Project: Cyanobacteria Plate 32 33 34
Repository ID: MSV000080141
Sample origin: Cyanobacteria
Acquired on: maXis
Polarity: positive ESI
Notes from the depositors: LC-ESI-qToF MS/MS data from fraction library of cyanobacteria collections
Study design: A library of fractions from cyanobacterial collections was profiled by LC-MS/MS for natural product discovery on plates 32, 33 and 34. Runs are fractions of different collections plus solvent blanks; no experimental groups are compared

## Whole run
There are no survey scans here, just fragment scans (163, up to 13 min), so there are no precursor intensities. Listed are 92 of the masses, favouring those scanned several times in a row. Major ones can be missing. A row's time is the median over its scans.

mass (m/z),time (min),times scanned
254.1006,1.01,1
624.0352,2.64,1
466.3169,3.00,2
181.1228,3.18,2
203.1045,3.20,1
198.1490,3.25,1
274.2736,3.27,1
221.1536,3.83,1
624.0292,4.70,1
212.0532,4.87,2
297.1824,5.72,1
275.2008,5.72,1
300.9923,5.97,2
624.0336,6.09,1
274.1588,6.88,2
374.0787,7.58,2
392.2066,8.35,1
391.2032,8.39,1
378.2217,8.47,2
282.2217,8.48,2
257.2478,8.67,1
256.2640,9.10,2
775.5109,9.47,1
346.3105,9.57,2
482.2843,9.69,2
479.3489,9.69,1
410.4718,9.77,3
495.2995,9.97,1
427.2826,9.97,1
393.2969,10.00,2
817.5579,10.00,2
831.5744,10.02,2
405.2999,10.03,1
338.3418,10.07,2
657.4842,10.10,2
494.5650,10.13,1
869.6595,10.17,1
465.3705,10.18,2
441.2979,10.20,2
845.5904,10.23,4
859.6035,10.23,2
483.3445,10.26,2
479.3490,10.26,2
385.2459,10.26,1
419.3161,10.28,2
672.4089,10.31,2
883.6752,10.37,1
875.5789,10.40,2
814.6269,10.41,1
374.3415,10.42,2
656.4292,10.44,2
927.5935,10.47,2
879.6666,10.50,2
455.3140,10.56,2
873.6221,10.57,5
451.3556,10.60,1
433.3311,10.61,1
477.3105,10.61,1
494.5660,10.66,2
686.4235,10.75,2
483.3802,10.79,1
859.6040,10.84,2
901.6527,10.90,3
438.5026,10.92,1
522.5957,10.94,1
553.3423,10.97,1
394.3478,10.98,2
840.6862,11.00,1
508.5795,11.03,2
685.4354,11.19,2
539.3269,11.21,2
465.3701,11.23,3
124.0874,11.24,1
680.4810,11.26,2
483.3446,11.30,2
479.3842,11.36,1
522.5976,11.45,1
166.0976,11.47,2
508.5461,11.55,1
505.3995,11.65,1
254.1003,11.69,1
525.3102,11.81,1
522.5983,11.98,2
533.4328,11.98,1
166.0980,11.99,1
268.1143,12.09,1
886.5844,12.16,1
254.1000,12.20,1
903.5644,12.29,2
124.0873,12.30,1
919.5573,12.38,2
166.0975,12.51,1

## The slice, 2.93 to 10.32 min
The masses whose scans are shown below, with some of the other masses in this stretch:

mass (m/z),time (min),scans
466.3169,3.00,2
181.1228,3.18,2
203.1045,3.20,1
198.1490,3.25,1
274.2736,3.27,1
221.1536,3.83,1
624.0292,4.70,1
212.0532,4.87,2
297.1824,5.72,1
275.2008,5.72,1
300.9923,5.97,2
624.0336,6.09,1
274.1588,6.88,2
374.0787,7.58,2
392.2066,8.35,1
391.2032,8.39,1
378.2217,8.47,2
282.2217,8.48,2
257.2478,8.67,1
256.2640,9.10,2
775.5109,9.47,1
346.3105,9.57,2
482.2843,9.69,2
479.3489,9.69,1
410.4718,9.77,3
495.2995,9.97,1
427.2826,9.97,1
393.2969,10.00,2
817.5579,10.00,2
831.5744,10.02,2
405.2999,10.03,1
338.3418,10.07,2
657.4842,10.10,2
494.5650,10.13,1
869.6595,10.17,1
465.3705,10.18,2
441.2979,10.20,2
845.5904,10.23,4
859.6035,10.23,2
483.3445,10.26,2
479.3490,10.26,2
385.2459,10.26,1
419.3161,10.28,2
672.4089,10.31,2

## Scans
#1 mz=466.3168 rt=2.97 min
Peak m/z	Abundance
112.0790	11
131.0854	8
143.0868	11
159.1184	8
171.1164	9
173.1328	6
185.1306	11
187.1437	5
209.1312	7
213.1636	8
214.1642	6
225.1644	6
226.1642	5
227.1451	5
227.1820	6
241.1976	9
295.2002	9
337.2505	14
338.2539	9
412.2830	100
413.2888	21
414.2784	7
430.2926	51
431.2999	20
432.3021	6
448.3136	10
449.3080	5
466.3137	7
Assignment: Level 3: C26H43NO6 | [M+H]+ | glycocholic acid or isomer | CC(CCC(=O)NCC(=O)O)C1CCC2C3C(O)CC4CC(O)CCC4(C)C3CC(O)C12C. Compound class: Lipids and lipid-like molecules / Steroids and steroid derivatives.
Peak formulas, by exact mass: 466.3137 = C26H44NO6+ (precursor); 431.2999 = C26H41NO4+•; 430.2926 = C26H40NO4+ loss of 2 H2O; 412.2830 = C26H38NO3+ loss of 3 H2O; 338.2539 = C16H36NO6+; 337.2505 = C24H33O+; 225.1644 = C17H21+; 213.1636 = C16H21+; 209.1312 = C16H17+; 173.1328 = C13H17+; 171.1164 = C13H15+

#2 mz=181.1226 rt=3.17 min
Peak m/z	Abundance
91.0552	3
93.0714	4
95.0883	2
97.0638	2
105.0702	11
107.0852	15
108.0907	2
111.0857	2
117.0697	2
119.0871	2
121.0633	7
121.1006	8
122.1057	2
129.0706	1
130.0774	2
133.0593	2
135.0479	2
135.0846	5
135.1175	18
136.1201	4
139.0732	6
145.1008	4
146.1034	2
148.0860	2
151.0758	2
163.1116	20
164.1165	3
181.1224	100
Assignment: Likely Dihydroactinidiolide, CC1(C)CCCC2(C)OC(=O)C=C12 (C11H16O2, [M+H]+). Confidence 0.74.
Peak formulas, by exact mass: 181.1224 = C11H17O2+ (precursor); 163.1116 = C11H15O+ loss of H2O; 151.0758 = C9H11O2+ loss of C2H6; 145.1008 = C11H13+ loss of 2 H2O; 135.1175 = C10H15+ loss of CH2O2; 130.0774 = C10H10+•; 129.0706 = C10H9+; 121.1006 = C9H13+ loss of C2H4O2; 117.0697 = C9H9+; 107.0852 = C8H11+ loss of C3H6O2; 105.0702 = C8H9+ loss of C3H8O2; 97.0638 = C6H9O+ loss of C5H8O; 91.0552 = C7H7+ loss of C4H10O2
Chance of each structure for C11H16O2 [M+H]+: Dihydroactinidiolide, CC1(C)CCCC2(C)OC(=O)C=C12: 74%; 3,6,6-trimethyl-4,5,7,7a-tetrahydro-1-benzofuran-2-one, CC1=C2CCC(C)(C)CC2OC1=O: 6%; 3,4-dimethyl-1-oxaspiro[4.5]dec-3-en-2-one, CC1=C(C)C2(CCCCC2)OC1=O: 5%; none of these: 15%

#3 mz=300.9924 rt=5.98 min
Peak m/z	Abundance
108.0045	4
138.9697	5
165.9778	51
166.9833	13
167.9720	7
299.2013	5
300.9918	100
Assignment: Ranked ion formulas (unconfirmed): C10H6FN2O6S+ 0.72. Top candidate: [M+H]+ of C10H5FN2O6S.

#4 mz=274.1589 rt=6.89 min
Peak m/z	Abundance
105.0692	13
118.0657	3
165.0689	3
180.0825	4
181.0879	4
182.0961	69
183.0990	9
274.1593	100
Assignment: C20H20N+; most likely C20H19N as [M+H]+. No structure assigned. Confidence 0.99. Class: Benzene and substituted derivatives.
Peak formulas, by exact mass: 274.1593 = C20H20N+ (precursor); 182.0961 = C13H12N+ loss of C7H8; 165.0689 = C13H9+; 118.0657 = C8H8N+; 105.0692 = C8H9+

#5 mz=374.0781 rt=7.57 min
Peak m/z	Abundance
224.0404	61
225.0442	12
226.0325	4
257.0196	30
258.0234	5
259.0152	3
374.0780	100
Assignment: C21H16N3S2+; most likely C21H15N3S2 as [M+H]+. No structure assigned. Confidence 0.79.
Peak formulas, by exact mass: 374.0780 = C21H16N3S2+ (precursor); 257.0196 = C13H9N2S2+; 224.0404 = C13H8N2S+•

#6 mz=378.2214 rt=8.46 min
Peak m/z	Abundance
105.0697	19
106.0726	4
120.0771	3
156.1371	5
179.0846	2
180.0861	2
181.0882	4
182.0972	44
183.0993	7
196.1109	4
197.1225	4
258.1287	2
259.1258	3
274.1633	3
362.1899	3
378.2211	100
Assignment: Tentatively 4-(1-phenylethyl)-N-[4-(1-phenylethyl)phenyl]aniline, CC(c1ccccc1)c1ccc(Nc2ccc(C(C)c3ccccc3)cc2)cc1 (C28H27N, [M+H]+). Confidence 0.67. Class: Benzene and substituted derivatives.
Peak formulas, by exact mass: 378.2211 = C28H28N+ (precursor); 362.1899 = C27H24N+ loss of CH4; 258.1287 = C19H16N+; 196.1109 = C14H14N+; 182.0972 = C13H12N+; 179.0846 = C14H11+; 105.0697 = C8H9+
Chance of each structure for C28H27N [M+H]+: 4-(1-phenylethyl)-N-[4-(1-phenylethyl)phenyl]aniline, CC(c1ccccc1)c1ccc(Nc2ccc(C(C)c3ccccc3)cc2)cc1: 67%; none of these: 33%

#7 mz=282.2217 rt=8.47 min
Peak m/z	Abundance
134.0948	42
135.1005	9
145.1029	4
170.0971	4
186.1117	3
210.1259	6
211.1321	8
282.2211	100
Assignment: The ion is C20H28N+. This scan alone may not settle the call.

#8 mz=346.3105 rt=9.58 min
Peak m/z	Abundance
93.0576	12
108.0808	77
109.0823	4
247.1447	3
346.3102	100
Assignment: The ion is C23H40NO+. Confidence 0.96. Class: Benzene and substituted derivatives.
Peak formulas, by exact mass: 346.3102 = C23H40NO+ (precursor); 108.0808 = C7H10N+; 93.0576 = C6H7N+•
Chance of each structure for C23H39NO [M+H]+: N-(4-methylphenyl)hexadecanamide, CCCCCCCCCCCCCCCC(=O)Nc1ccc(C)cc1: 16%; N-(3-methylphenyl)hexadecanamide, CCCCCCCCCCCCCCCC(=O)Nc1cccc(C)c1: 6%; N-(2-methylphenyl)hexadecanamide, CCCCCCCCCCCCCCCC(=O)Nc1ccccc1C: 3%; none of these: 75%

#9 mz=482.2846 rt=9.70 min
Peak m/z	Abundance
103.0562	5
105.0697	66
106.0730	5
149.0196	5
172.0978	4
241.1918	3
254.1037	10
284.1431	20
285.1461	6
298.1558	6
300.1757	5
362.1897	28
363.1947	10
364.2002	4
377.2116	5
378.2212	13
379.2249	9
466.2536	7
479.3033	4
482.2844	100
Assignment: [M+H]+ of C36H35N; a weak lead is N,4-bis(1-phenylethyl)-N-[4-(1-phenylethyl)phenyl]aniline, CC(c1ccccc1)c1ccc(N(c2ccc(C(C)c3ccccc3)cc2)C(C)c2ccccc2)cc1 or something close to it. Confidence 0.51.
Peak formulas, by exact mass: 482.2844 = C36H36N+ (precursor); 466.2536 = C35H32N+ loss of CH4; 378.2212 = C28H28N+; 362.1897 = C27H24N+; 300.1757 = C22H22N+; 284.1431 = C21H18N+; 105.0697 = C8H9+
Chance of each structure for C36H35N [M+H]+: N,4-bis(1-phenylethyl)-N-[4-(1-phenylethyl)phenyl]aniline, CC(c1ccccc1)c1ccc(N(c2ccc(C(C)c3ccccc3)cc2)C(C)c2ccccc2)cc1: 34%; none of these: 66%

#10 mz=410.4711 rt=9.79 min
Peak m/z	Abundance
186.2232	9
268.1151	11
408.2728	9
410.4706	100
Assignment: Ion formula probably C28H60N+. This scan alone may not settle the call.

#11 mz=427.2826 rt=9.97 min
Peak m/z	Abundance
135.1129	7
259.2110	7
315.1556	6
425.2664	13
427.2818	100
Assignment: Ion formula probably C25H40NaO4+.

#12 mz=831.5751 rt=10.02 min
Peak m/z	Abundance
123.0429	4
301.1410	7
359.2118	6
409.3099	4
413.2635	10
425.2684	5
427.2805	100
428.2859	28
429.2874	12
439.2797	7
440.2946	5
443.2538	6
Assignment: The ion is C50H80NaO8+. Confidence 0.98.
Peak formulas, by exact mass: 443.2538 = C28H36NaO3+; 439.2797 = C26H40NaO4+; 427.2805 = C25H40NaO4+; 413.2635 = C24H38NaO4+; 301.1410 = C16H22NaO4+

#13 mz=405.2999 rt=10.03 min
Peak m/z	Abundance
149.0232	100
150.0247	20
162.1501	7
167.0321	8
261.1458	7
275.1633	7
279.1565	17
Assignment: Ion formula probably C25H41O4+. Another ion of the same compound would help confirm this. Confidence 0.85.
Peak formulas, by exact mass: 275.1633 = C17H23O3+; 149.0232 = C8H5O3+

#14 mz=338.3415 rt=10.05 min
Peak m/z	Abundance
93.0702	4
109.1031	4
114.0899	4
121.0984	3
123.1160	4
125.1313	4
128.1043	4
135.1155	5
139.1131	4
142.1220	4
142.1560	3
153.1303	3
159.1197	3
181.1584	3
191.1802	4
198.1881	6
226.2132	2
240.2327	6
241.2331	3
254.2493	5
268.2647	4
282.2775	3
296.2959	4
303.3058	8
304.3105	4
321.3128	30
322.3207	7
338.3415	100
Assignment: A weak lead: FA 22:1 amide, C22H43NO, [M+H]+. Confidence 0.64.
Peak formulas, by exact mass: 338.3415 = C22H44NO+ (precursor); 321.3128 = C22H41O+ loss of NH3; 303.3058 = C22H39+ loss of H2O + NH3; 296.2959 = C19H38NO+ loss of C3H6; 282.2775 = C18H36NO+ loss of C4H8; 268.2647 = C17H34NO+ loss of C5H10; 254.2493 = C16H32NO+ loss of C6H12; 240.2327 = C15H30NO+ loss of C7H14; 181.1584 = C12H21O+; 142.1220 = C8H16NO+; 123.1160 = C9H15+; 93.0702 = C7H9+

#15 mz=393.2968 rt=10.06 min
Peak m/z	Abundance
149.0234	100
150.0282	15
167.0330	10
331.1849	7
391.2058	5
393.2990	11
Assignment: C22H42NaO4+; most likely C22H42O4 as [M+Na]+. No structure assigned.

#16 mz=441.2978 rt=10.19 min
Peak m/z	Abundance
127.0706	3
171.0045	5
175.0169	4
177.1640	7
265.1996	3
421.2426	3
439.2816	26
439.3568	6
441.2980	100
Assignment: Ion formula probably C26H42NaO4+. This scan alone may not settle the call.

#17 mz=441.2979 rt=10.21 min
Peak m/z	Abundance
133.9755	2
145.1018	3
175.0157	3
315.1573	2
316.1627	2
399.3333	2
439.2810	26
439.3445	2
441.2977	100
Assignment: C26H42NaO4+; most likely C26H42O4 as [M+Na]+. No structure assigned.

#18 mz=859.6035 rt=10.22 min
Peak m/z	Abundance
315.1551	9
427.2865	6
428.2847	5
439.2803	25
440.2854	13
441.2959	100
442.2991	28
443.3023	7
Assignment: Appears at about the same time as scan 17, and the two masses fit one molecule, C26H42O4, as [M+Na]+ there and [2M+Na]+ here. That would make the ion C52H84NaO8+.
Peak formulas, by exact mass: 441.2959 = C26H42NaO4+; 439.2803 = C26H40NaO4+; 427.2865 = C27H39O4+; 315.1551 = C17H24NaO4+

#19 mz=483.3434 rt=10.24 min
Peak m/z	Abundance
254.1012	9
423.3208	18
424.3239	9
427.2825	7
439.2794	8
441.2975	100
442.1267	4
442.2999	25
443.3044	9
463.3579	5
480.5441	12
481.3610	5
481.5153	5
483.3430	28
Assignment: C29H48NaO4+; most likely C29H48O4 as [M+Na]+. No structure assigned. This scan alone may not settle the call. Confidence 0.77.
Peak formulas, by exact mass: 483.3430 = C29H48NaO4+ (precursor); 441.2975 = C26H42NaO4+ loss of C3H6; 439.2794 = C26H40NaO4+ loss of C3H8; 427.2825 = C25H40NaO4+ loss of C4H8; 423.3208 = C27H44NaO2+ loss of C2H4O2
Chance of each structure for C29H48O4 [M+Na]+: CC(=O)OC1CCC2(C)C3CCC4(C)C(C(C)CCCC(C)C)CCC4C3CC(=O)C2(O)C1: 13%; none of these: 87%

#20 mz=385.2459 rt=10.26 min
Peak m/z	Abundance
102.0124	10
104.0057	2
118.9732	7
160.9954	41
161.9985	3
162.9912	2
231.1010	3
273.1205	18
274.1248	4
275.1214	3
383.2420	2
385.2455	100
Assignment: C19H37N4S2+; most likely C19H36N4S2 as [M+H]+. No structure assigned. Confidence 0.81.
Peak formulas, by exact mass: 273.1205 = C11H21N4S2+; 118.9732 = C2H3N2S2+
Chance of each structure for C19H36N4S2 [M+H]+: 4,6-bis(octylsulfanyl)-1,3,5-triazin-2-amine, CCCCCCCCSc1nc(N)nc(SCCCCCCCC)n1: 23%; 6-(dioctylamino)-1H-1,3,5-triazine-2,4-dithione, CCCCCCCCN(CCCCCCCC)c1nc(=S)[nH]c(=S)[nH]1: 9%; CCCCC(CC)CSc1nc(N)nc(SCC(CC)CCCC)n1 (in silico): 7%; 6-[bis(2-ethylhexyl)amino]-1H-1,3,5-triazine-2,4-dithione, CCCCC(CC)CN(CC(CC)CCCC)c1nc(=S)[nH]c(=S)[nH]1: 3%; none of these: 58%

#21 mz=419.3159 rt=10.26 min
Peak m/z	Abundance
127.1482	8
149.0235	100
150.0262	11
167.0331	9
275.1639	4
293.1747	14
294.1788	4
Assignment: Appears at about the same time as scan 17, and the two masses fit one molecule, C26H42O4, as [M+Na]+ there and [M+H]+ here. That would make the ion C26H43O4+.
Peak formulas, by exact mass: 293.1747 = C17H25O4+; 275.1639 = C17H23O3+; 167.0331 = C8H7O4+; 149.0235 = C8H5O3+; 127.1482 = C9H19+
Chance of each structure for C26H42O4 [M+H]+: Dinonyl phthalate, CCCCCCCCCOC(=O)c1ccccc1C(=O)OCCCCCCCCC: 9%; Diisononyl phthalate, CC(C)CCCCCCOC(=O)c1ccccc1C(=O)OCCCCCCC(C)C: 7%; bis(4,5-dimethylheptyl) benzene-1,2-dicarboxylate, CCC(C)C(C)CCCOC(=O)c1ccccc1C(=O)OCCCC(C)C(C)CC: 6%; Bis(3,5,5-trimethylhexyl) phthalate, CC(CCOC(=O)c1ccccc1C(=O)OCCC(C)CC(C)(C)C)CC(C)(C)C: 5%; Octyl decyl phthalate, CCCCCCCCCCOC(=O)c1ccccc1C(=O)OCCCCCCCC: 4%; none of these: 69%

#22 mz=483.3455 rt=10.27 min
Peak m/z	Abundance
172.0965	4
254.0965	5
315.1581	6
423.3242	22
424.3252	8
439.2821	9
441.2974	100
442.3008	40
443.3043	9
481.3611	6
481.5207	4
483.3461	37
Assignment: C29H48NaO4+; most likely C29H48O4 as [M+Na]+. No structure assigned. This scan alone may not settle the call. Confidence 0.80.
Peak formulas, by exact mass: 483.3461 = C29H48NaO4+ (precursor); 441.2974 = C26H42NaO4+ loss of C3H6; 439.2821 = C26H40NaO4+ loss of C3H8; 423.3242 = C27H44NaO2+ loss of C2H4O2; 315.1581 = C17H24NaO4+
Chance of each structure for C29H48O4 [M+Na]+: CC(=O)OC1CCC2(C)C3CCC4(C)C(C(C)CCCC(C)C)CCC4C3CC(=O)C2(O)C1: 13%; none of these: 87%

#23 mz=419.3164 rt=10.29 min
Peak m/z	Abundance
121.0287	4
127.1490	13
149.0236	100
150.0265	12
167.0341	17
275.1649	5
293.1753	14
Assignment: Elutes with scan 17, and together they fit one molecule, C26H42O4, as [M+Na]+ there and [M+H]+ here. Likely Diisononyl phthalate, CC(C)CCCCCCOC(=O)c1ccccc1C(=O)OCCCCCCC(C)C or a close isomer (C26H42O4, [M+H]+). Confidence 0.83. Class: Benzene and substituted derivatives.
Peak formulas, by exact mass: 293.1753 = C17H25O4+; 275.1649 = C17H23O3+; 167.0341 = C8H7O4+; 149.0236 = C8H5O3+; 127.1490 = C9H19+; 121.0287 = C7H5O2+
Chance of each structure for C26H42O4 [M+H]+: Diisononyl phthalate, CC(C)CCCCCCOC(=O)c1ccccc1C(=O)OCCCCCCC(C)C: 36%; Bis(3,5,5-trimethylhexyl) phthalate, CC(CCOC(=O)c1ccccc1C(=O)OCCC(C)CC(C)(C)C)CC(C)(C)C: 8%; none of these: 56%

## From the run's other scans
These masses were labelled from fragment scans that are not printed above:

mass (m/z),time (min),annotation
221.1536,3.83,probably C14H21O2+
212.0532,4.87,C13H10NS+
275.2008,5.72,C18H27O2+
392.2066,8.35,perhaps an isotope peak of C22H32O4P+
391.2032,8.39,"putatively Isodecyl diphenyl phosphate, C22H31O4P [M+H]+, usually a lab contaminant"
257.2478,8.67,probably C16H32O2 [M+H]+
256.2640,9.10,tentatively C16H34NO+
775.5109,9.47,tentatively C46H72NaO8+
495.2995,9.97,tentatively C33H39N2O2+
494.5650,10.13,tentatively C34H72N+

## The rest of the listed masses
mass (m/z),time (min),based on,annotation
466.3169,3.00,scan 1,"tentatively glycocholic acid or an isomer, C26H43NO6 [M+H]+"
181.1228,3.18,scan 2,"likely Dihydroactinidiolide, C11H16O2 [M+H]+"
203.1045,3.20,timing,probably [M+Na]+ of the molecule that gives 181.1228 (likely Dihydroactinidiolide)
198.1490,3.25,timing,probably [M+NH4]+ of the molecule that gives 181.1228 (likely Dihydroactinidiolide)
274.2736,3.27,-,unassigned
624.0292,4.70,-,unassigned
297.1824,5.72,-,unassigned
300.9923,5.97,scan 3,unassigned
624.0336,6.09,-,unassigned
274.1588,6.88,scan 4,probably C20H19N [M+H]+
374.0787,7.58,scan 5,probably C21H15N3S2 [M+H]+
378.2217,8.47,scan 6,"tentatively 4-(1-phenylethyl)-N-[4-(1-phenylethyl)phenyl]aniline, C28H27N [M+H]+, usually a lab contaminant"
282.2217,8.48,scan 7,probably C20H28N+
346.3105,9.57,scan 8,C23H40NO+
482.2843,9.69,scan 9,"tentatively N,4-bis(1-phenylethyl)-N-[4-(1-phenylethyl)phenyl]aniline or an isomer, C36H35N [M+H]+, usually a lab contaminant"
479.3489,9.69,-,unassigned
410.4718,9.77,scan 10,tentatively C28H60N+
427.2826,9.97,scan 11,tentatively C25H40NaO4+
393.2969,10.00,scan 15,probably C22H42O4 [M+Na]+
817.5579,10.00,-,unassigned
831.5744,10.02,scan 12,C50H80NaO8+
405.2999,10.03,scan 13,tentatively C25H41O4+
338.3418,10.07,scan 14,"tentatively FA 22:1 amide, C22H43NO [M+H]+, usually a lab contaminant"
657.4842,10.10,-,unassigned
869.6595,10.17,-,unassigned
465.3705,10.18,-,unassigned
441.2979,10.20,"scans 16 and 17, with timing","probably [M+Na]+ of the molecule that gives 419.3161 (likely Diisononyl phthalate or an isomer), usually a lab contaminant"
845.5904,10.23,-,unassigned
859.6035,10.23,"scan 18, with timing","probably [2M+Na]+ of the molecule that gives 419.3161 (likely Diisononyl phthalate or an isomer), usually a lab contaminant"
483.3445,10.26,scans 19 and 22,probably C29H48O4 [M+Na]+
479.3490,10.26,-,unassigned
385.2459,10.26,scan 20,probably C19H36N4S2 [M+H]+
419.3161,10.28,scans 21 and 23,"likely Diisononyl phthalate or an isomer, C26H42O4 [M+H]+, usually a lab contaminant"
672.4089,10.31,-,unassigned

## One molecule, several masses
- At 3.18 min, 3 masses probably come from one molecule, likely Dihydroactinidiolide (C11H16O2): 181.1228 [M+H]+, 203.1045 [M+Na]+ and 198.1490 [M+NH4]+.
- At 10.28 min, 3 masses probably come from one molecule, likely Diisononyl phthalate or an isomer (C26H42O4), usually a lab contaminant: 419.3161 [M+H]+, 441.2979 [M+Na]+ and 859.6035 [2M+Na]+.